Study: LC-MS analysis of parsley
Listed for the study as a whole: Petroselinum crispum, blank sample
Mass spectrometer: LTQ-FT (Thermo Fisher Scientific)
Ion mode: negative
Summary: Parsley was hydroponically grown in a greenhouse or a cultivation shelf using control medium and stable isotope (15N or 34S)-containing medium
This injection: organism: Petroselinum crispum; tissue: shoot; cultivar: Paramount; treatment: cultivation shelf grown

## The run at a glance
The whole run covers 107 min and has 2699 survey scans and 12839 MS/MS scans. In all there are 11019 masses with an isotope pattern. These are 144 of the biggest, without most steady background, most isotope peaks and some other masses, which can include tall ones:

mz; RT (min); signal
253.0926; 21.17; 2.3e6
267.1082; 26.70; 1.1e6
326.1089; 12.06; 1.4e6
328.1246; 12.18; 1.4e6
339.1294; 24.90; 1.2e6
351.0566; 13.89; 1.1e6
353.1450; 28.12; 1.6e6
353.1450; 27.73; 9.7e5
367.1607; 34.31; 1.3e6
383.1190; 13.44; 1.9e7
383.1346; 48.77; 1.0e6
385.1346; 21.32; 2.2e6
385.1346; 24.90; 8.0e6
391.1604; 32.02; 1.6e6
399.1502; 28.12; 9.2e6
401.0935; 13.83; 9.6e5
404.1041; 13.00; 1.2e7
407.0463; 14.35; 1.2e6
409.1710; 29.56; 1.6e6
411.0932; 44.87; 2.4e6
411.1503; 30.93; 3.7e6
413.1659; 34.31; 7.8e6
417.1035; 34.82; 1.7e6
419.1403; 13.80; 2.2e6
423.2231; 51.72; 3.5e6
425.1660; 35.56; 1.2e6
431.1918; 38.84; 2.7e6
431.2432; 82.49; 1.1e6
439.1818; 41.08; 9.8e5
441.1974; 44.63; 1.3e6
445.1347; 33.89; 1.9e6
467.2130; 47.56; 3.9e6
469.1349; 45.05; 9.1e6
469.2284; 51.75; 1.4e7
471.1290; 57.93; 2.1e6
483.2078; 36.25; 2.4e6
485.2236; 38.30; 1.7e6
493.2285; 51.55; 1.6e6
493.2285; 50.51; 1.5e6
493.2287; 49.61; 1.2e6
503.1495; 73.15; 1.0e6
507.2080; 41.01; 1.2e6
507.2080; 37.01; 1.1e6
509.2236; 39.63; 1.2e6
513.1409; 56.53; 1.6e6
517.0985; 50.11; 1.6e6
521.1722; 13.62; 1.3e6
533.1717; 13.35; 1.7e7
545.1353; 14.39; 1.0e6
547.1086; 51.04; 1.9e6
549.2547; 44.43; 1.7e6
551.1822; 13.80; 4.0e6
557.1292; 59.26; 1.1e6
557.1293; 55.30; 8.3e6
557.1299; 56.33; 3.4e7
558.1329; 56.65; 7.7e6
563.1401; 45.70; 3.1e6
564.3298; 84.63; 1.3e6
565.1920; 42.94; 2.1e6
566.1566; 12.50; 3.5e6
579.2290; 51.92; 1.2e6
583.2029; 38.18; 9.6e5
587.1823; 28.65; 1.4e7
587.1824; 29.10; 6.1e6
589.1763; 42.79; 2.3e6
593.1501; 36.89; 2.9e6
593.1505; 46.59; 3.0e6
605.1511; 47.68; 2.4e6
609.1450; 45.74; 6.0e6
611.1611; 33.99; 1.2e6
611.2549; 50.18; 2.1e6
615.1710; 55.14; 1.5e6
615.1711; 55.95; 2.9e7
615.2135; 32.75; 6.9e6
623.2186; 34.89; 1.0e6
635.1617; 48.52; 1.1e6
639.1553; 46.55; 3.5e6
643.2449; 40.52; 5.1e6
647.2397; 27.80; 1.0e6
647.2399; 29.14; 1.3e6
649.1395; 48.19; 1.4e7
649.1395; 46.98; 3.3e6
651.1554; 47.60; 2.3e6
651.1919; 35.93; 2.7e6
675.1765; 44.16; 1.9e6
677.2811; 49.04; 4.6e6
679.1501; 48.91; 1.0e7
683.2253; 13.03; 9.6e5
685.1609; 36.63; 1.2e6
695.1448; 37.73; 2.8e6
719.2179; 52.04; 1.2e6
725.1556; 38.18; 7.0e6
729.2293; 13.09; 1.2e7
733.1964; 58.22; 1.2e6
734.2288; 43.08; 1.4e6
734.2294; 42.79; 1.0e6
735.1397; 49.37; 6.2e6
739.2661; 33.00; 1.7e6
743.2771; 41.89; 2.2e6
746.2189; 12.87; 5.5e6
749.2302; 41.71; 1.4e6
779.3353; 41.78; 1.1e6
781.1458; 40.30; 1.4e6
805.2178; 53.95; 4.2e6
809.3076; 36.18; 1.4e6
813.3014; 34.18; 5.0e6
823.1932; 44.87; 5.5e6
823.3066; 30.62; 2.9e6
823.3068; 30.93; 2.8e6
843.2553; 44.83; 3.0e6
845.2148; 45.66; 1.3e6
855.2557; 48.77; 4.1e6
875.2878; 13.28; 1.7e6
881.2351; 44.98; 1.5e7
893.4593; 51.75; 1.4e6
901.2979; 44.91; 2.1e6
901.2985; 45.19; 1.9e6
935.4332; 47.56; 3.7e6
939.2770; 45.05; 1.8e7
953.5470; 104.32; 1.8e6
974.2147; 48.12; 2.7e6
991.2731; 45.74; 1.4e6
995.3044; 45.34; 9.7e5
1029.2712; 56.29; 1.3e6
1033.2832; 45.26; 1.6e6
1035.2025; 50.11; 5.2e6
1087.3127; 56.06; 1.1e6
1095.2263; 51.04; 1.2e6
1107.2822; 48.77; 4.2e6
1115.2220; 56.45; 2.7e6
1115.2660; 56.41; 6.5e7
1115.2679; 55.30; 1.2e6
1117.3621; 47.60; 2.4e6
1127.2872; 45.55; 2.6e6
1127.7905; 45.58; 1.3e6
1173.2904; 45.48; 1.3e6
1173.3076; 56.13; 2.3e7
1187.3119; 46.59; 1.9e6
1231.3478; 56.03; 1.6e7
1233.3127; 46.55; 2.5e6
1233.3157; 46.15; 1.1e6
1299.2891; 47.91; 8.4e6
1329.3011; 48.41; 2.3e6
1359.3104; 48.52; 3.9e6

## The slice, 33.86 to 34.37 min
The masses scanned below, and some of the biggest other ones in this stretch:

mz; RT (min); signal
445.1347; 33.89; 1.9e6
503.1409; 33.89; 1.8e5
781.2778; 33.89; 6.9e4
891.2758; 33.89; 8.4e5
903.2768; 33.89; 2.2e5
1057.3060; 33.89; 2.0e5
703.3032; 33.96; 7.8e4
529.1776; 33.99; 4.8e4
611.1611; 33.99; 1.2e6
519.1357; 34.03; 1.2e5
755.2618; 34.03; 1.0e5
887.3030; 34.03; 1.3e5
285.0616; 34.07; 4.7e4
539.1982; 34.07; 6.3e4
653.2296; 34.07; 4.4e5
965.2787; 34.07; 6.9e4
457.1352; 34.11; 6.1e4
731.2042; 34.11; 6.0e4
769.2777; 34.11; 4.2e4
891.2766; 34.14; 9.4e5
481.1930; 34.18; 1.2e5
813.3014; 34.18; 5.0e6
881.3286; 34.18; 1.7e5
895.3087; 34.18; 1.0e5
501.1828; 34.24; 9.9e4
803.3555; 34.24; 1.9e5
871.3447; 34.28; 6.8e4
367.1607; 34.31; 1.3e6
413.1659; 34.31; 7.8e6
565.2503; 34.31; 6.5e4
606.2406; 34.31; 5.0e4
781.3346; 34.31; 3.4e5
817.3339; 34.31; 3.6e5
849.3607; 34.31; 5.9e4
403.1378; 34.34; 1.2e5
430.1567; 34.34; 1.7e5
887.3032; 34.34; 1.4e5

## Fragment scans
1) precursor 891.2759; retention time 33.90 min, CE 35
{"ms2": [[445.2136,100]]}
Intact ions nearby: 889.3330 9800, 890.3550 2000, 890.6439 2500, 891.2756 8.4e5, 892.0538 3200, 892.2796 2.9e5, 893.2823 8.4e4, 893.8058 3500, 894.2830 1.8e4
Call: Ion formula probably C38H51O24-. This scan alone may not settle the call.

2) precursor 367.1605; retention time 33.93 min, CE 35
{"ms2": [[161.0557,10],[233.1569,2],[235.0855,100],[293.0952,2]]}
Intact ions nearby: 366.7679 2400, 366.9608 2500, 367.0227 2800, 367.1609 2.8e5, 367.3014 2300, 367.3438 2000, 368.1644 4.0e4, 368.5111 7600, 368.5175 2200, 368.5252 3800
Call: The ion is C15H27O10-. This scan alone may not settle the call. Some main peaks are unassigned, so the spectrum may be mixed.

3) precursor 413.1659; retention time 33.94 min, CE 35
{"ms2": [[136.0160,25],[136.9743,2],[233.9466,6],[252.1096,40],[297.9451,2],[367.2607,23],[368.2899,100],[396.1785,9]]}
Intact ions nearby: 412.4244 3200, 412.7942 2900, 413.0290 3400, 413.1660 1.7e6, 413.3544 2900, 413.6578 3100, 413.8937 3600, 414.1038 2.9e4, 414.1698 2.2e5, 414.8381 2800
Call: Elutes with scan 2, and the two masses fit one molecule, C15H28O10, as [M-H]- there and [M+HCOO]- here. The ion is then C16H29O12-.

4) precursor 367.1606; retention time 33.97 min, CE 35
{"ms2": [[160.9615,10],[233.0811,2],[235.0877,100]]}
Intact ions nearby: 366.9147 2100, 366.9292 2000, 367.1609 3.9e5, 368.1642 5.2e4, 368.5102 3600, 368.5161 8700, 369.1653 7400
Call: The ion is C15H27O10-. This scan alone may not settle the call. Some main peaks are unassigned, so the spectrum may be mixed.

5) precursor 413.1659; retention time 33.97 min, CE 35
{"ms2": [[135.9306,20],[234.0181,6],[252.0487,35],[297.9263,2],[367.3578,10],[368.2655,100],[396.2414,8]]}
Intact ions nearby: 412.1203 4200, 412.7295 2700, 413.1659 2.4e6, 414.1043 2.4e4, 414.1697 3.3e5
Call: Elutes with scan 2, and together they fit one molecule, C15H28O10, as [M-H]- there and [M+HCOO]- here. The ion is then C16H29O12-.

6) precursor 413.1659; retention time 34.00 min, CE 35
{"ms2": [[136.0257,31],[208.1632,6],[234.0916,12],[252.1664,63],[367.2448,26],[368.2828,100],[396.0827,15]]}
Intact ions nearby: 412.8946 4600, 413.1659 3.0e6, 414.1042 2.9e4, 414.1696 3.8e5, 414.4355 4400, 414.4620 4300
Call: Comes out with scan 2, and the two masses fit one molecule, C15H28O10, as [M-H]- there and [M+HCOO]- here. That would make the ion C16H29O12-.

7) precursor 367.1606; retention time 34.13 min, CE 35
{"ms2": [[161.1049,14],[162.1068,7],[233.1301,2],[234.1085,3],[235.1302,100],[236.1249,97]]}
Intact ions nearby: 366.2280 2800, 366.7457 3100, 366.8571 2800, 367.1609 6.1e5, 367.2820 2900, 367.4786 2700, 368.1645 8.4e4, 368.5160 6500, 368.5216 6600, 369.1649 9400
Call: The ion is C15H27O10-. This scan alone may not settle the call. Some main peaks are unassigned, so the spectrum may be mixed.

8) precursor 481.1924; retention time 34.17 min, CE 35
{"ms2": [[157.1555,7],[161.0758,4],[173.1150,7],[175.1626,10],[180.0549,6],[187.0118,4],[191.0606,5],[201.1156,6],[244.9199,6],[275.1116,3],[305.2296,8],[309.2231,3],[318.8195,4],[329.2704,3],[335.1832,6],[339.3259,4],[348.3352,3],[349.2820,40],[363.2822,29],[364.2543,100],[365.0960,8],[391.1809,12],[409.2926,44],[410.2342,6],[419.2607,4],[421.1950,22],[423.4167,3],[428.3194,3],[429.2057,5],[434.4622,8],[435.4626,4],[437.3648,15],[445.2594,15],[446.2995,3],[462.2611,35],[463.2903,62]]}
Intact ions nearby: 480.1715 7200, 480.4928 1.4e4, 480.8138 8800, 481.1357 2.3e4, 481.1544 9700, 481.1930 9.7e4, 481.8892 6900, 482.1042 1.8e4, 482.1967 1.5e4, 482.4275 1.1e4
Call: Ion formula probably C20H33O13-. Some main peaks are unassigned, so the spectrum may be mixed.

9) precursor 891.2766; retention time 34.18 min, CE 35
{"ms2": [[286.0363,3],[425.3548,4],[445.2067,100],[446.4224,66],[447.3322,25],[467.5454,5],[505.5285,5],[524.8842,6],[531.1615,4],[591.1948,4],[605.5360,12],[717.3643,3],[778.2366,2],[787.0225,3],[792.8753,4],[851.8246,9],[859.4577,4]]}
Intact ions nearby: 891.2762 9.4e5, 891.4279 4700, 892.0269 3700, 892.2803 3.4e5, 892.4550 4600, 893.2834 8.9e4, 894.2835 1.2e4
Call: Ion formula probably C38H51O24-.

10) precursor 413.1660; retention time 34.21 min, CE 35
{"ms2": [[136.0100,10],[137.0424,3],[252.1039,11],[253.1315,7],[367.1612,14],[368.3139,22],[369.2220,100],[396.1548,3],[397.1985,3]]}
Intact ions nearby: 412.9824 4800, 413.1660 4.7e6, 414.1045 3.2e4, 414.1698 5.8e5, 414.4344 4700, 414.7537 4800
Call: This mass peaks at the same time as that of scan 2, and the two masses fit one molecule, C15H28O10, as [M-H]- there and [M+HCOO]- here. So this ion is probably C16H29O12-.

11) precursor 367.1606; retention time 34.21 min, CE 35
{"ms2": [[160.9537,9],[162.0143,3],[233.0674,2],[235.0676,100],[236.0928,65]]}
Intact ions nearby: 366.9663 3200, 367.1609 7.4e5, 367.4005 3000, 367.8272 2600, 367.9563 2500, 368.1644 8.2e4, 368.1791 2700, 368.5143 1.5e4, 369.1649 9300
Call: The ion is C15H27O10-. This scan alone may not settle the call.

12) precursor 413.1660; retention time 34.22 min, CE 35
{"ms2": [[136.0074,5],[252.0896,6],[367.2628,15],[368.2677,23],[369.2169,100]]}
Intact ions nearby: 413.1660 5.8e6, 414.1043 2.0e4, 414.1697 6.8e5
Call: This mass peaks at the same time as that of scan 2, and the two masses fit one molecule, C15H28O10, as [M-H]- there and [M+HCOO]- here. The ion is then C16H29O12-.

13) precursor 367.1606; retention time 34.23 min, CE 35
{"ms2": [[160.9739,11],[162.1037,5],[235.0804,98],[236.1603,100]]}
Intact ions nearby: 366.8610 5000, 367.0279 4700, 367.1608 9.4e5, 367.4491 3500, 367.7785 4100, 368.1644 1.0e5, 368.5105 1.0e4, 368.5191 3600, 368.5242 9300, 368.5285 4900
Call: The ion is C15H27O10-. This scan alone may not settle the call.

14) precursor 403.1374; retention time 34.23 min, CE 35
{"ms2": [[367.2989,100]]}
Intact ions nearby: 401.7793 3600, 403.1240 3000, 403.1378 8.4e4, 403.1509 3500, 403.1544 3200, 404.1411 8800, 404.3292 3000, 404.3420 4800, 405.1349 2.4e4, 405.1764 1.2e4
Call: This mass peaks at the same time as that of scan 2, and the two masses fit one molecule, C15H28O10, as [M-H]- there and [M+Cl]- here. That would make the ion C15H28ClO10-.

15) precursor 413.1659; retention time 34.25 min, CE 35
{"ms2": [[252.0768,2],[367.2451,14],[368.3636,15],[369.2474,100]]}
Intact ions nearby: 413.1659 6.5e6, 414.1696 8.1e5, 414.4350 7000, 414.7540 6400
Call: This mass peaks at the same time as that of scan 2, and the two masses fit one molecule, C15H28O10, as [M-H]- there and [M+HCOO]- here. That would make the ion C16H29O12-.

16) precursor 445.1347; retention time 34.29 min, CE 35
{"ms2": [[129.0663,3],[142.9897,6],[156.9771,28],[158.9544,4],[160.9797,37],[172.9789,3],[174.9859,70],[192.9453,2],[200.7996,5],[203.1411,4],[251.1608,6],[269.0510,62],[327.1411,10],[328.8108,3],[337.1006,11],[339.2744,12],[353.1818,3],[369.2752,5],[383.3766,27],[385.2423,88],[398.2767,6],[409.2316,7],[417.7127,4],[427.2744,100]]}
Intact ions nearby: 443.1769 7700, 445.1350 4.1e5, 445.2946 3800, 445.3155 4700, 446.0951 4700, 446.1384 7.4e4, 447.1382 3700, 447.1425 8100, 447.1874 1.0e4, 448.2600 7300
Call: The ion is C19H25O12-. This scan alone may not settle the call. Some main peaks are unassigned, so the spectrum may be mixed.

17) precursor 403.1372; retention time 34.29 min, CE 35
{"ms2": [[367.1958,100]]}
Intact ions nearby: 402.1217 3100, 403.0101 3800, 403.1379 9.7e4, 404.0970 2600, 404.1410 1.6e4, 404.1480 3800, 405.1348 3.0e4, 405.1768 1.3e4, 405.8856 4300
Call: This mass peaks at the same time as that of scan 2, and together they fit one molecule, C15H28O10, as [M-H]- there and [M+Cl]- here. So this ion is probably C15H28ClO10-.

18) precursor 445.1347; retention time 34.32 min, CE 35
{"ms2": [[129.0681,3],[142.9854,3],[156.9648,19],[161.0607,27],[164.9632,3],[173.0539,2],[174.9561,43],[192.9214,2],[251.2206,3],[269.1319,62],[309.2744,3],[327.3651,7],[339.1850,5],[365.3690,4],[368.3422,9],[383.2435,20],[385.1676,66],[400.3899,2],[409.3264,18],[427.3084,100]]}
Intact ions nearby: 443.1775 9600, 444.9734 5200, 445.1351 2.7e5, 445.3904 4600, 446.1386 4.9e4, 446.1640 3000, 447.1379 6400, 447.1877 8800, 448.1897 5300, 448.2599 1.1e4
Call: The ion is C19H25O12-. This scan alone may not settle the call. Some main peaks are unassigned, so the spectrum may be mixed.

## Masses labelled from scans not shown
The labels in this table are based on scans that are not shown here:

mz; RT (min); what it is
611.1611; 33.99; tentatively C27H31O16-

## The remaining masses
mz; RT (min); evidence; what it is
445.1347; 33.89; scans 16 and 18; probably C19H25O12- (the spectrum may be mixed)
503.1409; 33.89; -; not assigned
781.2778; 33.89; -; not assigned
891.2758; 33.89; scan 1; tentatively C38H51O24-
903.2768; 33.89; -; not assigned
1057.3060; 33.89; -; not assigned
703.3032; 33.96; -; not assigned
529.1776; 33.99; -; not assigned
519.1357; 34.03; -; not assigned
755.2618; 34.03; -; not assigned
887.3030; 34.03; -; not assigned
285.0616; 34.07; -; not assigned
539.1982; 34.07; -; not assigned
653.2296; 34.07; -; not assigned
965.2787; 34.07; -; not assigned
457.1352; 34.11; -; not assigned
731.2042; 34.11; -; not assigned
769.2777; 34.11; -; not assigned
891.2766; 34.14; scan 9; tentatively C38H51O24-
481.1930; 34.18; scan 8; tentatively C20H33O13- (the spectrum may be mixed)
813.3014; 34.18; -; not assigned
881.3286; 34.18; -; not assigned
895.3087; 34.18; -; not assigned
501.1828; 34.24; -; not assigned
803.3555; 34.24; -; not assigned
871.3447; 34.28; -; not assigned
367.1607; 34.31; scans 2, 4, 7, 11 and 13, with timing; probably [M-H]- of the molecule that gives 413.1659 (tentatively C15H28O10)
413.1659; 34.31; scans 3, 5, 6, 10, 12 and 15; tentatively C16H29O12- (the spectrum may be mixed), which with 367.1607, 403.1378 and 430.1567 fits [M+HCOO]- of C15H28O10
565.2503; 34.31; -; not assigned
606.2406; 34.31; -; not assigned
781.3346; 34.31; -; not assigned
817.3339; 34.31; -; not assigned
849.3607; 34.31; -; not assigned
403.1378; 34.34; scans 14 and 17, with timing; probably [M+Cl]- of the molecule that gives 413.1659 (tentatively C15H28O10)
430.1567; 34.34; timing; probably [M+NO3]- of the molecule that gives 413.1659 (tentatively C15H28O10)
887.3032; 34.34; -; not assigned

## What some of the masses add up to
- At 34.31 min, 4 masses probably come from one molecule, C15H28O10: 413.1659 [M+HCOO]-, 367.1607 [M-H]-, 403.1378 [M+Cl]- and 430.1567 [M+NO3]-.